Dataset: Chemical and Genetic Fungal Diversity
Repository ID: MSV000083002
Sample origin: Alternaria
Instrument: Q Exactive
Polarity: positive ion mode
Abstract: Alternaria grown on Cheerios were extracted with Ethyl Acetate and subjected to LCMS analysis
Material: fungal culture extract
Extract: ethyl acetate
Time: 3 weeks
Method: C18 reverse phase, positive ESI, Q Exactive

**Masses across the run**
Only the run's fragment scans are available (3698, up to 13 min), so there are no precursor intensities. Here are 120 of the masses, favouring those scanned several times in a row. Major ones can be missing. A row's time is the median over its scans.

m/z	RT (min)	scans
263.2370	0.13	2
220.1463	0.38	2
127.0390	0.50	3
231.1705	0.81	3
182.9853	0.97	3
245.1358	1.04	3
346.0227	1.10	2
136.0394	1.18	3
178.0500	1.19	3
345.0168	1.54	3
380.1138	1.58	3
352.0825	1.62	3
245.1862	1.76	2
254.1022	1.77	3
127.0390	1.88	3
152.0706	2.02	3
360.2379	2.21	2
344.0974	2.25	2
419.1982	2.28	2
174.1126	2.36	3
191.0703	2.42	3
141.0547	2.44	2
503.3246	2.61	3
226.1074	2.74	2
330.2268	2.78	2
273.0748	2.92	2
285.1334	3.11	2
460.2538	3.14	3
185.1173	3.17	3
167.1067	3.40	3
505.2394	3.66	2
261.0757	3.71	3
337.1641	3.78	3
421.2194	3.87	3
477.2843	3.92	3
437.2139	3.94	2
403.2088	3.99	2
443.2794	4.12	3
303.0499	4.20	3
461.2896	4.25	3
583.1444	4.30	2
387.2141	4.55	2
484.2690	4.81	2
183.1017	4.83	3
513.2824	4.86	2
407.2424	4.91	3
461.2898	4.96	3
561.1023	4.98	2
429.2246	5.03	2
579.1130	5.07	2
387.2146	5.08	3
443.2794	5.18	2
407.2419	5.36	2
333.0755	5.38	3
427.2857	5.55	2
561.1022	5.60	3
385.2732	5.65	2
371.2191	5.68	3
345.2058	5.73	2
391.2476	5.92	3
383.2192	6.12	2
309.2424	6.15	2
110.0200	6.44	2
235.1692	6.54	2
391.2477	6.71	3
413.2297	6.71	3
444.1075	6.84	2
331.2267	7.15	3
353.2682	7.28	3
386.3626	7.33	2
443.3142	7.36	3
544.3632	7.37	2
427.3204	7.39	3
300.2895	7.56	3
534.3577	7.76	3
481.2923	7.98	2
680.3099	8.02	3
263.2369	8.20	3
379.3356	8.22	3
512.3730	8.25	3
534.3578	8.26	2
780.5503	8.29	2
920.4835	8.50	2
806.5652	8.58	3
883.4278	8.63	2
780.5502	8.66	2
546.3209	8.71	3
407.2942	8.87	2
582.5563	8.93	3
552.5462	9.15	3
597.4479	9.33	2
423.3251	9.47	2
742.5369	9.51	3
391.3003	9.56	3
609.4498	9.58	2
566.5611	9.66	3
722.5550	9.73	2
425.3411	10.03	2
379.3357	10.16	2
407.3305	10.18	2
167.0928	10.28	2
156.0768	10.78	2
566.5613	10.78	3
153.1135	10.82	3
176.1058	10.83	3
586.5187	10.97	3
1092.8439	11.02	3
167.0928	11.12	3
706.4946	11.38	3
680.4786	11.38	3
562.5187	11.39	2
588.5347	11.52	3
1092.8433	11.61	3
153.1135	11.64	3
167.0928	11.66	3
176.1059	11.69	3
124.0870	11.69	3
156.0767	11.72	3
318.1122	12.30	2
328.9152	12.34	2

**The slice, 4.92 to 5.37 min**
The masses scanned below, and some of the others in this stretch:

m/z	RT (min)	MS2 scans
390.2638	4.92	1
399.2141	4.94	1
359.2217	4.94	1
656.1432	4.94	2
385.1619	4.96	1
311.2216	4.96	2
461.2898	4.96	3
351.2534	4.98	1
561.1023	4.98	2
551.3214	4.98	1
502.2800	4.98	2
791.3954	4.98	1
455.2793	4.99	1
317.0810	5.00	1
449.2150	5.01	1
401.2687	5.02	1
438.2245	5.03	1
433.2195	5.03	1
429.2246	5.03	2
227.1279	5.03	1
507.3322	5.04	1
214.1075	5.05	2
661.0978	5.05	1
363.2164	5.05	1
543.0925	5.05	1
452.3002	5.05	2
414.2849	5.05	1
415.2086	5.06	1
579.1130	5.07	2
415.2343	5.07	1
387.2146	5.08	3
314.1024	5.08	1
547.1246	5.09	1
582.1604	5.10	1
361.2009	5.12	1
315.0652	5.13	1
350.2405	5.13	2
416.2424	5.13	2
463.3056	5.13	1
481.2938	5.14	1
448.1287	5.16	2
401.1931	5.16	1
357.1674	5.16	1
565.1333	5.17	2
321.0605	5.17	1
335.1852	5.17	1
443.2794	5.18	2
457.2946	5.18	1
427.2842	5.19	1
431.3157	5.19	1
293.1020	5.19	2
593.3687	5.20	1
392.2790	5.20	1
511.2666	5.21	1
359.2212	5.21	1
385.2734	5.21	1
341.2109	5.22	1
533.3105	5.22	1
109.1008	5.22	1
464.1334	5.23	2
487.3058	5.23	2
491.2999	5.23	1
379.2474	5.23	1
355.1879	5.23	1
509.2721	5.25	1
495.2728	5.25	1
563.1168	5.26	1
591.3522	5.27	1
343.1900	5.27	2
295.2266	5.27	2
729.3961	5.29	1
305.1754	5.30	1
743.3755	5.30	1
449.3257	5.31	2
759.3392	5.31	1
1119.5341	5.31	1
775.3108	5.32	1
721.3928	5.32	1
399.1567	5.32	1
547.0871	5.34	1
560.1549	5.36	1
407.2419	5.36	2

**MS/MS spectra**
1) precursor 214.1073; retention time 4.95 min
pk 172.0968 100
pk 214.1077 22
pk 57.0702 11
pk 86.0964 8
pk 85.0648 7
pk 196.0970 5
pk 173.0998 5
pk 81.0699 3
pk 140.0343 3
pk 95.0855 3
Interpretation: Composition C10H16NO4+; not identified further.
Annotated peaks: 57.0702: C4H9+; 85.0648: C5H9O+; 86.0964: C5H12N+; 172.0968: C8H14NO3+ loss of C2H2O; 196.0970: C10H14NO3+ loss of H2O; 214.1077: C10H16NO4+ precursor

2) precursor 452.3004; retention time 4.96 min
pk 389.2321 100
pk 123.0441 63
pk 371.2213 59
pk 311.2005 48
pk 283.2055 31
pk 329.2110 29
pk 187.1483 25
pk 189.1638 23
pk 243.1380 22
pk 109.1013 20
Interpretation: C25H42NO6+; most likely C25H38O6 as [M+NH4]+. No structure assigned.
Annotated peaks: 109.1013: C8H13+; 123.0441: C7H7O2+; 187.1483: C14H19+; 189.1638: C14H21+; 243.1380: C16H19O2+; 371.2213: C23H31O4+; 389.2321: C23H33O5+

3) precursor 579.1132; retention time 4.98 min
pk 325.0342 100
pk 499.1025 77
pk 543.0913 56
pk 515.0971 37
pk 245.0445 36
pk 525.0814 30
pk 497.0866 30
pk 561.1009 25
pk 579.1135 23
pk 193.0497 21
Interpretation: Composition C29H23O13+; not identified further.
Annotated peaks: 193.0497: C10H9O4+; 245.0445: C13H9O5+; 325.0342: C17H9O7+; 497.0866: C28H17O9+; 499.1025: C28H19O9+ loss of CH4O4; 515.0971: C28H19O10+ loss of CH2O2 + H2O; 525.0814: C29H17O10+ loss of 3 H2O; 543.0913: C29H19O11+ loss of 2 H2O; 561.1009: C29H21O12+ loss of H2O; 579.1135: C29H23O13+ precursor

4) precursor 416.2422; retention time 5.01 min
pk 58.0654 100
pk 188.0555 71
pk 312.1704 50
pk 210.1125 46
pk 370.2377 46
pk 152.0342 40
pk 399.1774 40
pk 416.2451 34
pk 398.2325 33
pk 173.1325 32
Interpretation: C24H34NO5+; most likely C24H33NO5 as [M+H]+. No structure assigned.
Annotated peaks: 58.0654: C3H8N+; 152.0342: C7H6NO3+; 173.1325: C13H17+; 188.0555: C7H10NO5+; 210.1125: C11H16NO3+; 370.2377: C23H32NO3+ loss of CH2O2; 398.2325: C24H32NO4+ loss of H2O; 416.2451: C24H34NO5+ precursor

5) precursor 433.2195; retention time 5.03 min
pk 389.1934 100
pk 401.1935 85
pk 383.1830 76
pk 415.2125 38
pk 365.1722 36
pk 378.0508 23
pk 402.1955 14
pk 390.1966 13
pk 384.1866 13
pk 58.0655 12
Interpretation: C22H34NaO7+; most likely C22H34O7 as [M+Na]+. No structure assigned.
Annotated peaks: 389.1934: C20H30NaO6+ loss of C2H4O; 401.1935: C21H30NaO6+ loss of CH4O

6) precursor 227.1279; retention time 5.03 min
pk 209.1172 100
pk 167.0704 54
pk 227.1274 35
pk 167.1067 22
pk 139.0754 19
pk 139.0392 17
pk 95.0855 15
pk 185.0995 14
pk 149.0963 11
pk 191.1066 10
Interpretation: C12H19O4+; most likely C12H18O4 as [M+H]+. No structure assigned.
Chance of each structure for C12H18O4 [M+H]+: 0.31 Scopupyrone, COc1cc(C(C)CC(C)O)oc(=O)c1C; 0.69 none of these
Annotated peaks: 95.0855: C7H11+; 139.0392: C7H7O3+ loss of C5H12O; 139.0754: C8H11O2+ loss of C4H8O2; 149.0963: C10H13O+ loss of C2H6O3; 167.0704: C9H11O3+ loss of C3H8O; 167.1067: C10H15O2+ loss of C2H4O2; 191.1066: C12H15O2+ loss of 2 H2O; 209.1172: C12H17O3+ loss of H2O; 227.1274: C12H19O4+ precursor

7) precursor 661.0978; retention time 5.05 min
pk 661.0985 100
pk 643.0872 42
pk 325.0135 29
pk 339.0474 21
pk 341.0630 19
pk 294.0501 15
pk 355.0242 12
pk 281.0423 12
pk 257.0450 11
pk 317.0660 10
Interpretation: C31H26NaO13S+; most likely C31H26O13S as [M+Na]+. No structure assigned. Another ion of the same compound would help confirm this.
Annotated peaks: 643.0872: C31H24NaO12S+ loss of H2O; 661.0985: C31H26NaO13S+ precursor

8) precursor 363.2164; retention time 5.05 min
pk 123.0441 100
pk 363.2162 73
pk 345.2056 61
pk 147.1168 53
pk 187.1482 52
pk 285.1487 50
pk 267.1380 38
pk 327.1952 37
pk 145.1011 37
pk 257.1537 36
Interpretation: C21H31O5+; most likely C21H30O5 as [M+H]+. No structure assigned.
Annotated peaks: 123.0441: C7H7O2+; 145.1011: C11H13+; 147.1168: C11H15+; 187.1482: C14H19+; 257.1537: C17H21O2+; 267.1380: C18H19O2+; 285.1487: C18H21O3+; 327.1952: C21H27O3+ loss of 2 H2O; 345.2056: C21H29O4+ loss of H2O; 363.2162: C21H31O5+ precursor

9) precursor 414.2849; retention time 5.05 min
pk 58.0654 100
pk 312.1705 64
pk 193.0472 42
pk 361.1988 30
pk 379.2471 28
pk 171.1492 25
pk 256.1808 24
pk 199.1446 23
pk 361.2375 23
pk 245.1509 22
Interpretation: Best ion formula, uncertain: C22H40NO6+.
Annotated peaks: 361.2375: C22H33O4+ loss of 2 H2O + NH3; 379.2471: C22H35O5+ loss of H2O + NH3

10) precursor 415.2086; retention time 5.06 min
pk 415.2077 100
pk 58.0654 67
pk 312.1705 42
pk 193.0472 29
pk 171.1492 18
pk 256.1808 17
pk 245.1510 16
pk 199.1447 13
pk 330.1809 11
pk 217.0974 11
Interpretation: C22H32NaO6+; most likely C22H32O6 as [M+Na]+. No structure assigned.

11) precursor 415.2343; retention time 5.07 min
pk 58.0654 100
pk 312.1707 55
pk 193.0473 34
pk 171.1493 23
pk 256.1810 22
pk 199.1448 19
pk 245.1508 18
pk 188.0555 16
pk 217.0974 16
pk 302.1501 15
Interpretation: Tentoxin, CC(C)CC1NC(=O)C(C)N(C)C(=O)CNC(=O)C(=Cc2ccccc2)N(C)C1=O or a close isomer (C22H30N4O4, [M+H]+).
Chance of each structure for C22H30N4O4 [M+H]+: 0.37 Tentoxin, CC(C)CC1NC(=O)C(C)N(C)C(=O)CNC(=O)C(=Cc2ccccc2)N(C)C1=O; 0.03 CC(C)CC1NC(=O)C(=Cc2ccccc2)N(C)C(=O)CNC(=O)C(C)N(C)C1=O; 0.03 CCCCC1NC(=O)C(C)N(C)C(=O)CNC(=O)C(=Cc2ccccc2)N(C)C1=O; 0.03 CCC(C)C1NC(=O)C(C)N(C)C(=O)CNC(=O)C(=Cc2ccccc2)N(C)C1=O (in silico); 0.54 none of these
Annotated peaks: 58.0654: C3H8N+; 171.1493: C9H19N2O+; 193.0473: C8H7N3O3+•; 199.1448: C10H19N2O2+; 217.0974: C12H13N2O2+; 256.1810: C16H22N3+; 302.1501: C16H20N3O3+; 312.1707: C18H22N3O2+

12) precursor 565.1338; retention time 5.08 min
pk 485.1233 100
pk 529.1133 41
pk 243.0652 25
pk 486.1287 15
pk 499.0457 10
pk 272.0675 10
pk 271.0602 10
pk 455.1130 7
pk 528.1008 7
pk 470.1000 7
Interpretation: C29H25O12+; most likely C29H24O12 as [M+H]+. No structure assigned.
Chance of each structure for C29H24O12 [M+H]+: 0.13 COc1cc(O)c(C(=O)O)c(-c2c(C)cc(O)c(O)c2-c2c(O)c(O)cc(C)c2-c2cc(O)cc(O)c2C(=O)O)c1 (in silico); 0.87 none of these
Annotated peaks: 243.0652: C14H11O4+; 271.0602: C15H11O5+; 455.1130: C27H19O7+; 485.1233: C28H21O8+ loss of CH4O4; 529.1133: C29H21O10+ loss of 2 H2O

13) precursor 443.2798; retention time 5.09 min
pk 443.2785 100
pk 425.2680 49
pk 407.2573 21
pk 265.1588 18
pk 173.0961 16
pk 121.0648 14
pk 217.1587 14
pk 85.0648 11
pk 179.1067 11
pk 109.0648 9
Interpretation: Composition C27H39O5+; not identified further.
Annotated peaks: 85.0648: C5H9O+; 109.0648: C7H9O+; 121.0648: C8H9O+; 173.0961: C12H13O+; 179.1067: C11H15O2+; 217.1587: C15H21O+; 265.1588: C19H21O+; 407.2573: C27H35O3+ loss of 2 H2O; 425.2680: C27H37O4+ loss of H2O; 443.2785: C27H39O5+ precursor

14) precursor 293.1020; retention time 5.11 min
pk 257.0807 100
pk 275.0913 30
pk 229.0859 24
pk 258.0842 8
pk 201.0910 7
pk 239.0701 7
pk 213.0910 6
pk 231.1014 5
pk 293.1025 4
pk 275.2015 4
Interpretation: C15H16O6, seen as [M+H]+. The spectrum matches Altenuene, COc1cc(O)c2c(c1)C1=CC(O)C(O)CC1(C)OC2=O (MSI level 2).
Annotated peaks: 201.0910: C13H13O2+ loss of C2H4O4; 213.0910: C14H13O2+ loss of CH4O4; 229.0859: C14H13O3+ loss of CH2O2 + H2O; 231.1014: C14H15O3+ loss of CH2O3; 239.0701: C15H11O3+ loss of 3 H2O; 257.0807: C15H13O4+ loss of 2 H2O; 275.0913: C15H15O5+ loss of H2O; 293.1025: C15H17O6+ precursor

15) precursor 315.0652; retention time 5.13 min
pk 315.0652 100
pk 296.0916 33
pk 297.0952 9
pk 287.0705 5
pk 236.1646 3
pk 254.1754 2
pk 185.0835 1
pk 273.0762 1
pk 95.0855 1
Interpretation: Best ion formula, uncertain: C20H11O4+. May be an in-source fragment.

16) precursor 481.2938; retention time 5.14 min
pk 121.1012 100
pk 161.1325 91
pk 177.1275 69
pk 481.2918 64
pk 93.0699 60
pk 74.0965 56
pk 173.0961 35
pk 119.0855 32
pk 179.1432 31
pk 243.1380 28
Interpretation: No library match. Tentative formulas, best first: C22H45N2O7S+, score 0.13. Low-mass fragments fit 161.1325 C12H17+, 119.0855 C9H11+, 93.0699 C7H9+, 74.0965 C4H12N+.

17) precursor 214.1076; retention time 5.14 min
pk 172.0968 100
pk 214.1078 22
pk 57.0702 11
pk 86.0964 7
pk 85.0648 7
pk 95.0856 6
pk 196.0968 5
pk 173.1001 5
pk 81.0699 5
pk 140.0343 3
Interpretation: C10H16NO4+; most likely C10H15NO4 as [M+H]+. No structure assigned.
Annotated peaks: 57.0702: C4H9+; 81.0699: C6H9+; 85.0648: C5H9O+; 86.0964: C5H12N+; 95.0856: C7H11+; 172.0968: C8H14NO3+ loss of C2H2O; 196.0968: C10H14NO3+ loss of H2O; 214.1078: C10H16NO4+ precursor

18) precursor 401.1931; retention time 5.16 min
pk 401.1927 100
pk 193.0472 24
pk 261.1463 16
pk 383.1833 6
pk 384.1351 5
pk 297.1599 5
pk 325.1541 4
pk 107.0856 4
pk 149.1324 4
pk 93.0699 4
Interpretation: Best ion formula, uncertain: C21H30NaO6+.
Annotated peaks: 93.0699: C7H9+; 107.0856: C8H11+; 149.1324: C11H17+; 193.0472: C8H10NaO4+; 261.1463: C14H22NaO3+; 383.1833: C21H28NaO5+ loss of H2O; 401.1927: C21H30NaO6+ precursor

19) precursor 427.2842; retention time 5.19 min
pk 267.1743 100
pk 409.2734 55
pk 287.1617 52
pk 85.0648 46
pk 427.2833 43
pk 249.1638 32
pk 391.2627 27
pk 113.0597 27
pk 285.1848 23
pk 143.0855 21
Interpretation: Composition C27H39O4+; not identified further.
Annotated peaks: 85.0648: C5H9O+; 113.0597: C6H9O2+; 143.0855: C11H11+; 249.1638: C19H21+; 267.1743: C19H23O+; 285.1848: C19H25O2+; 391.2627: C27H35O2+ loss of 2 H2O; 409.2734: C27H37O3+ loss of H2O; 427.2833: C27H39O4+ precursor

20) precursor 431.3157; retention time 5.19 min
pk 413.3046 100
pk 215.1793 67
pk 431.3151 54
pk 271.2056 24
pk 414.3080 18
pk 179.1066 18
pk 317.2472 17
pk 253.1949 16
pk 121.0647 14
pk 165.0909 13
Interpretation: Composition C27H43O4+; not identified further.
Annotated peaks: 121.0647: C8H9O+; 165.0909: C10H13O2+; 179.1066: C11H15O2+; 215.1793: C16H23+; 253.1949: C19H25+; 271.2056: C19H27O+; 317.2472: C21H33O2+; 413.3046: C27H41O3+ loss of H2O; 431.3151: C27H43O4+ precursor

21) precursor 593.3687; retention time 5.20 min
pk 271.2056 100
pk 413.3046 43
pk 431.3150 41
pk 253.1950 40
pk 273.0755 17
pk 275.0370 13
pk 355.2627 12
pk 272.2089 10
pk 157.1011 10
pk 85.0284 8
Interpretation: C33H53O9+; most likely C33H52O9 as [M+H]+. No structure assigned. Class: Steroids and steroid derivatives.
Annotated peaks: 85.0284: C4H5O2+; 157.1011: C12H13+; 253.1950: C19H25+; 271.2056: C19H27O+; 273.0755: C15H13O5+; 355.2627: C24H35O2+; 413.3046: C27H41O3+; 431.3150: C27H43O4+

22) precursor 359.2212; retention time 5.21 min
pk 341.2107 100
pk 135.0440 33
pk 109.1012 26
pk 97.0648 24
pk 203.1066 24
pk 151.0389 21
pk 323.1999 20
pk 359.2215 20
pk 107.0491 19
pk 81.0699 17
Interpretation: Composition C22H31O4+; not identified further.
Annotated peaks: 81.0699: C6H9+; 97.0648: C6H9O+; 107.0491: C7H7O+; 109.1012: C8H13+; 135.0440: C8H7O2+; 151.0389: C8H7O3+; 203.1066: C13H15O2+; 323.1999: C22H27O2+ loss of 2 H2O; 341.2107: C22H29O3+ loss of H2O; 359.2215: C22H31O4+ precursor

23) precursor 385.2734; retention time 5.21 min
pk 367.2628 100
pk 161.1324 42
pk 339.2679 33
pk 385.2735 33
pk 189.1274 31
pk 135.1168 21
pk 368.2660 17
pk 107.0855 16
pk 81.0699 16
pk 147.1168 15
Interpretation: Composition C25H37O3+; not identified further.
Annotated peaks: 81.0699: C6H9+; 107.0855: C8H11+; 135.1168: C10H15+; 147.1168: C11H15+; 161.1324: C12H17+; 189.1274: C13H17O+; 339.2679: C24H35O+ loss of CH2O2; 367.2628: C25H35O2+ loss of H2O; 385.2735: C25H37O3+ precursor

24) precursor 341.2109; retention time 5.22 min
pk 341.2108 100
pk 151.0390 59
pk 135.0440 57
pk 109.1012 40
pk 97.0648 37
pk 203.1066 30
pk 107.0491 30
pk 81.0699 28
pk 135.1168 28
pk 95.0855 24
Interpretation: Composition C22H29O3+; not identified further.
Annotated peaks: 81.0699: C6H9+; 95.0855: C7H11+; 97.0648: C6H9O+; 107.0491: C7H7O+; 109.1012: C8H13+; 135.0440: C8H7O2+; 135.1168: C10H15+; 151.0390: C8H7O3+; 203.1066: C13H15O2+; 341.2108: C22H29O3+ precursor

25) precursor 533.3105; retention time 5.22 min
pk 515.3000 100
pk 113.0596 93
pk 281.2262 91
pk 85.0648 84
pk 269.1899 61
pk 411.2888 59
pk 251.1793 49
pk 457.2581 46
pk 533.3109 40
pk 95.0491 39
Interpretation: Composition C30H45O8+; not identified further.
Annotated peaks: 85.0648: C5H9O+; 95.0491: C6H7O+; 113.0596: C6H9O2+; 251.1793: C19H23+; 269.1899: C19H25O+; 281.2262: C21H29+; 411.2888: C27H39O3+; 457.2581: C27H37O6+ loss of C3H8O2; 515.3000: C30H43O7+ loss of H2O; 533.3109: C30H45O8+ precursor

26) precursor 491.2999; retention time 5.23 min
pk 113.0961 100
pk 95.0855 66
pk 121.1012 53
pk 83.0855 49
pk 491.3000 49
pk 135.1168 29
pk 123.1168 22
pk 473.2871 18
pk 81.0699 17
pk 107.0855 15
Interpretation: Composition C28H43O7+; not identified further.
Annotated peaks: 81.0699: C6H9+; 83.0855: C6H11+; 95.0855: C7H11+; 107.0855: C8H11+; 113.0961: C7H13O+; 123.1168: C9H15+; 135.1168: C10H15+; 491.3000: C28H43O7+ precursor

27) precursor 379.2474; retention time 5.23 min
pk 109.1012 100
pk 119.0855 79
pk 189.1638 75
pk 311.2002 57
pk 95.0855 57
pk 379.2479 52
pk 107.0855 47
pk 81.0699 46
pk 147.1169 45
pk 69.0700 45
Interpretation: Composition C22H35O5+; not identified further.
Annotated peaks: 69.0700: C5H9+; 81.0699: C6H9+; 95.0855: C7H11+; 107.0855: C8H11+; 109.1012: C8H13+; 119.0855: C9H11+; 147.1169: C11H15+; 189.1638: C14H21+; 311.2002: C21H27O2+; 379.2479: C22H35O5+ precursor

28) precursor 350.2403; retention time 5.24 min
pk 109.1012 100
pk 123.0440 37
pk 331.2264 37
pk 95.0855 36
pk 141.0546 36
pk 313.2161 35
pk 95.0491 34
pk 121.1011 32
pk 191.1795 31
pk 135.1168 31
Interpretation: Best ion formula, uncertain: C21H33O4+. What was isolated is the M+1 isotope of that ion.

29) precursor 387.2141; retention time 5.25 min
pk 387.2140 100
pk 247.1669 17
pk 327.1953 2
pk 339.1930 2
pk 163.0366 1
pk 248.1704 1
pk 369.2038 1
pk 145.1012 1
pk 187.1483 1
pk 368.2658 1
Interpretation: C21H32NaO5+; most likely C21H32O5 as [M+Na]+. No structure assigned.
Annotated peaks: 145.1012: C11H13+; 163.0366: C7H8NaO3+; 187.1483: C14H19+; 247.1669: C14H24NaO2+; 327.1953: C21H27O3+; 339.1930: C20H28NaO3+ loss of CH4O2; 369.2038: C21H30NaO4+ loss of H2O; 387.2140: C21H32NaO5+ precursor

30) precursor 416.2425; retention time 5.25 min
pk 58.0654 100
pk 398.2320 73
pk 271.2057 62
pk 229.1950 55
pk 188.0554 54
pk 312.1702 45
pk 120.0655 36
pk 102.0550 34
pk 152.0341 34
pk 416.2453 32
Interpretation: C24H34NO5+; most likely C24H33NO5 as [M+H]+. No structure assigned. A better scan would help confirm this.
Annotated peaks: 58.0654: C3H8N+; 102.0550: C4H8NO2+; 120.0655: C4H10NO3+; 152.0341: C7H6NO3+; 188.0554: C7H10NO5+; 229.1950: C17H25+; 271.2057: C19H27O+; 398.2320: C24H32NO4+ loss of H2O; 416.2453: C24H34NO5+ precursor

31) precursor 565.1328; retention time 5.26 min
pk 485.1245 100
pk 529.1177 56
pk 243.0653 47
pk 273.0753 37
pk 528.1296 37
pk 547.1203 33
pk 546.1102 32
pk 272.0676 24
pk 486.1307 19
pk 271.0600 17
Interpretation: C29H25O12+; most likely C29H24O12 as [M+H]+. No structure assigned.
Chance of each structure for C29H24O12 [M+H]+: 0.13 COc1cc(O)c(C(=O)O)c(-c2c(C)cc(O)c(O)c2-c2c(O)c(O)cc(C)c2-c2cc(O)cc(O)c2C(=O)O)c1 (in silico); 0.87 none of these
Annotated peaks: 243.0653: C14H11O4+; 271.0600: C15H11O5+; 272.0676: C15H12O5+•; 273.0753: C15H13O5+; 485.1245: C28H21O8+ loss of CH4O4

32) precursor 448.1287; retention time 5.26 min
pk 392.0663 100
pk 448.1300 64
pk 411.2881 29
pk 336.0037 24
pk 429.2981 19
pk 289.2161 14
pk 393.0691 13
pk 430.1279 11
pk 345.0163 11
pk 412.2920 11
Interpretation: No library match. No confident formula. Mass differences fit C4H8 to 392.0663.

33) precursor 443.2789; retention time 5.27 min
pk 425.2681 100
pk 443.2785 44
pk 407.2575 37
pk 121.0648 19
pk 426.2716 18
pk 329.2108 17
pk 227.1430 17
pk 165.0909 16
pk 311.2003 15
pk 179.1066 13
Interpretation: Composition C27H39O5+; not identified further.
Annotated peaks: 121.0648: C8H9O+; 165.0909: C10H13O2+; 179.1066: C11H15O2+; 227.1430: C16H19O+; 311.2003: C21H27O2+; 329.2108: C21H29O3+; 407.2575: C27H35O3+ loss of 2 H2O; 425.2681: C27H37O4+ loss of H2O; 443.2785: C27H39O5+ precursor

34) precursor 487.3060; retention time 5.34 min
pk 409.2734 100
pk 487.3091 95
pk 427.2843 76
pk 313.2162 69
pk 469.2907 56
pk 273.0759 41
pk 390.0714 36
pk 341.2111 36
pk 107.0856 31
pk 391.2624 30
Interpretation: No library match. Tentative formulas, best first: C29H43O6+, score 0.20. Mass differences fit C2H4O2 to 427.2843. Low-mass fragments fit 107.0856 C8H11+.

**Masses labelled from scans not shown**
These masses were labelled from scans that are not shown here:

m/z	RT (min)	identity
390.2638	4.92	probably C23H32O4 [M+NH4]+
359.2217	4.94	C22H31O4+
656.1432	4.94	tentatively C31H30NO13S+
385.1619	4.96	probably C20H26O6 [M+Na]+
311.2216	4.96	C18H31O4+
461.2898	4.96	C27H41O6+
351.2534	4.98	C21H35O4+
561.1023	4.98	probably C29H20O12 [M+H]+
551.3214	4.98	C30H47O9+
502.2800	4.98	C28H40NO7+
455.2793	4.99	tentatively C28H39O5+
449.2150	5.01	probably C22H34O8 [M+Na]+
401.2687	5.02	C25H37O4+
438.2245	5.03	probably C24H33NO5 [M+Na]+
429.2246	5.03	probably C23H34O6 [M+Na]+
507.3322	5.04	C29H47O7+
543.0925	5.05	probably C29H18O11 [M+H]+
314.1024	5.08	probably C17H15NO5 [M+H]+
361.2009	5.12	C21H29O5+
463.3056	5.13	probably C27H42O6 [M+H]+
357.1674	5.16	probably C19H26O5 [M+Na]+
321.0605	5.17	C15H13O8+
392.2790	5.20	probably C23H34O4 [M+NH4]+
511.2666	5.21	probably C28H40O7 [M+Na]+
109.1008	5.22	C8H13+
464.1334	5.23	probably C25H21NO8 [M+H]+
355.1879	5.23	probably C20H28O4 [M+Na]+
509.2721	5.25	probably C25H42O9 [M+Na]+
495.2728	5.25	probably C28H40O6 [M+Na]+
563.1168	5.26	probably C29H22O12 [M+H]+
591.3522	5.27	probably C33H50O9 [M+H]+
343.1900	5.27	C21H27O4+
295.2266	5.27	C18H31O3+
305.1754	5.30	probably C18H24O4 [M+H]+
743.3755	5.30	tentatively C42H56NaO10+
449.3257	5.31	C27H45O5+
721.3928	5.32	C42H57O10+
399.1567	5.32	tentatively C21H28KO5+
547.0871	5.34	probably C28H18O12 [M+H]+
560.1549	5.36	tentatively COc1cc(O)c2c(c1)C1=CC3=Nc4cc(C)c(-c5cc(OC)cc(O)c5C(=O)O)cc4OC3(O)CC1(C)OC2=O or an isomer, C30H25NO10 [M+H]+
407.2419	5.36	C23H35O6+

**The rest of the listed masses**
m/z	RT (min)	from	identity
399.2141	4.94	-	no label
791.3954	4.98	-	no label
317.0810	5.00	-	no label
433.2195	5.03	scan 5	probably C22H34O7 [M+Na]+
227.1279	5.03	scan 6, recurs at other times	probably C12H18O4 [M+H]+ (perhaps background, or a peak's tail)
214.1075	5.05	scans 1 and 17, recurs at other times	probably C10H15NO4 [M+H]+ (perhaps background, or a peak's tail)
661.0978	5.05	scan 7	probably C31H26O13S [M+Na]+
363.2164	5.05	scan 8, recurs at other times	probably C21H30O5 [M+H]+ (perhaps background, or a peak's tail)
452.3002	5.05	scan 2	probably C25H38O6 [M+NH4]+
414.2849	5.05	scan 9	tentatively C22H40NO6+
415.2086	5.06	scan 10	probably C22H32O6 [M+Na]+
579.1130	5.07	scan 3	C29H23O13+
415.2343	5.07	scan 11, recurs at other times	Tentoxin or an isomer, C22H30N4O4 [M+H]+ (perhaps background, or a peak's tail)
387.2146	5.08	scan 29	probably C21H32O5 [M+Na]+
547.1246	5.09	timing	probably [M+H-H2O]+ of the molecule that gives 565.1333 (C29H24O12)
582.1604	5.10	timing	probably [M+NH4]+ of the molecule that gives 565.1333 (C29H24O12)
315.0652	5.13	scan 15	tentatively C20H11O4+
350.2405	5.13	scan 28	perhaps an isotope peak of C21H33O4+
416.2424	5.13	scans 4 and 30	probably C24H33NO5 [M+H]+
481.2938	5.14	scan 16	no label
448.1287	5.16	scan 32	no label
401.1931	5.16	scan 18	tentatively C21H30NaO6+
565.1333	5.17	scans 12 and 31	probably C29H24O12 [M+H]+
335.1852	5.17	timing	probably [M+H]+ of the molecule that gives 357.1674 (C19H26O5)
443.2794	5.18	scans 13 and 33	C27H39O5+
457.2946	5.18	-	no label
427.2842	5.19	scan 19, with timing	probably [M+H-2H2O]+ of the molecule that gives 463.3056 (C27H42O6)
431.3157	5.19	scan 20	C27H43O4+
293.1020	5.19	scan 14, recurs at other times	putatively Altenuene, C15H16O6 [M+H]+ (perhaps background, or a peak's tail)
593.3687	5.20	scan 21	probably C33H52O9 [M+H]+
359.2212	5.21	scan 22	C22H31O4+
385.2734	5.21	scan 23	C25H37O3+
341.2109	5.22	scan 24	C22H29O3+
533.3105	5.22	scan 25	C30H45O8+
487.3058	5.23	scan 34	no label
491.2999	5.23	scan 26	C28H43O7+
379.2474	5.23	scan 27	C22H35O5+
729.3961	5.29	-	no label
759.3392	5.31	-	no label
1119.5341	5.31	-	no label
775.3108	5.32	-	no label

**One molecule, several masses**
- At 5.13 min, 2 masses probably come from one molecule, C27H42O6: 463.3056 [M+H]+ and 427.2842 [M+H-2H2O]+.
- At 5.16 min, 2 masses probably come from one molecule, C19H26O5: 357.1674 [M+Na]+ and 335.1852 [M+H]+.
- At 5.17 min, 3 masses probably come from one molecule, C29H24O12: 565.1333 [M+H]+, 582.1604 [M+NH4]+ and 547.1246 [M+H-H2O]+.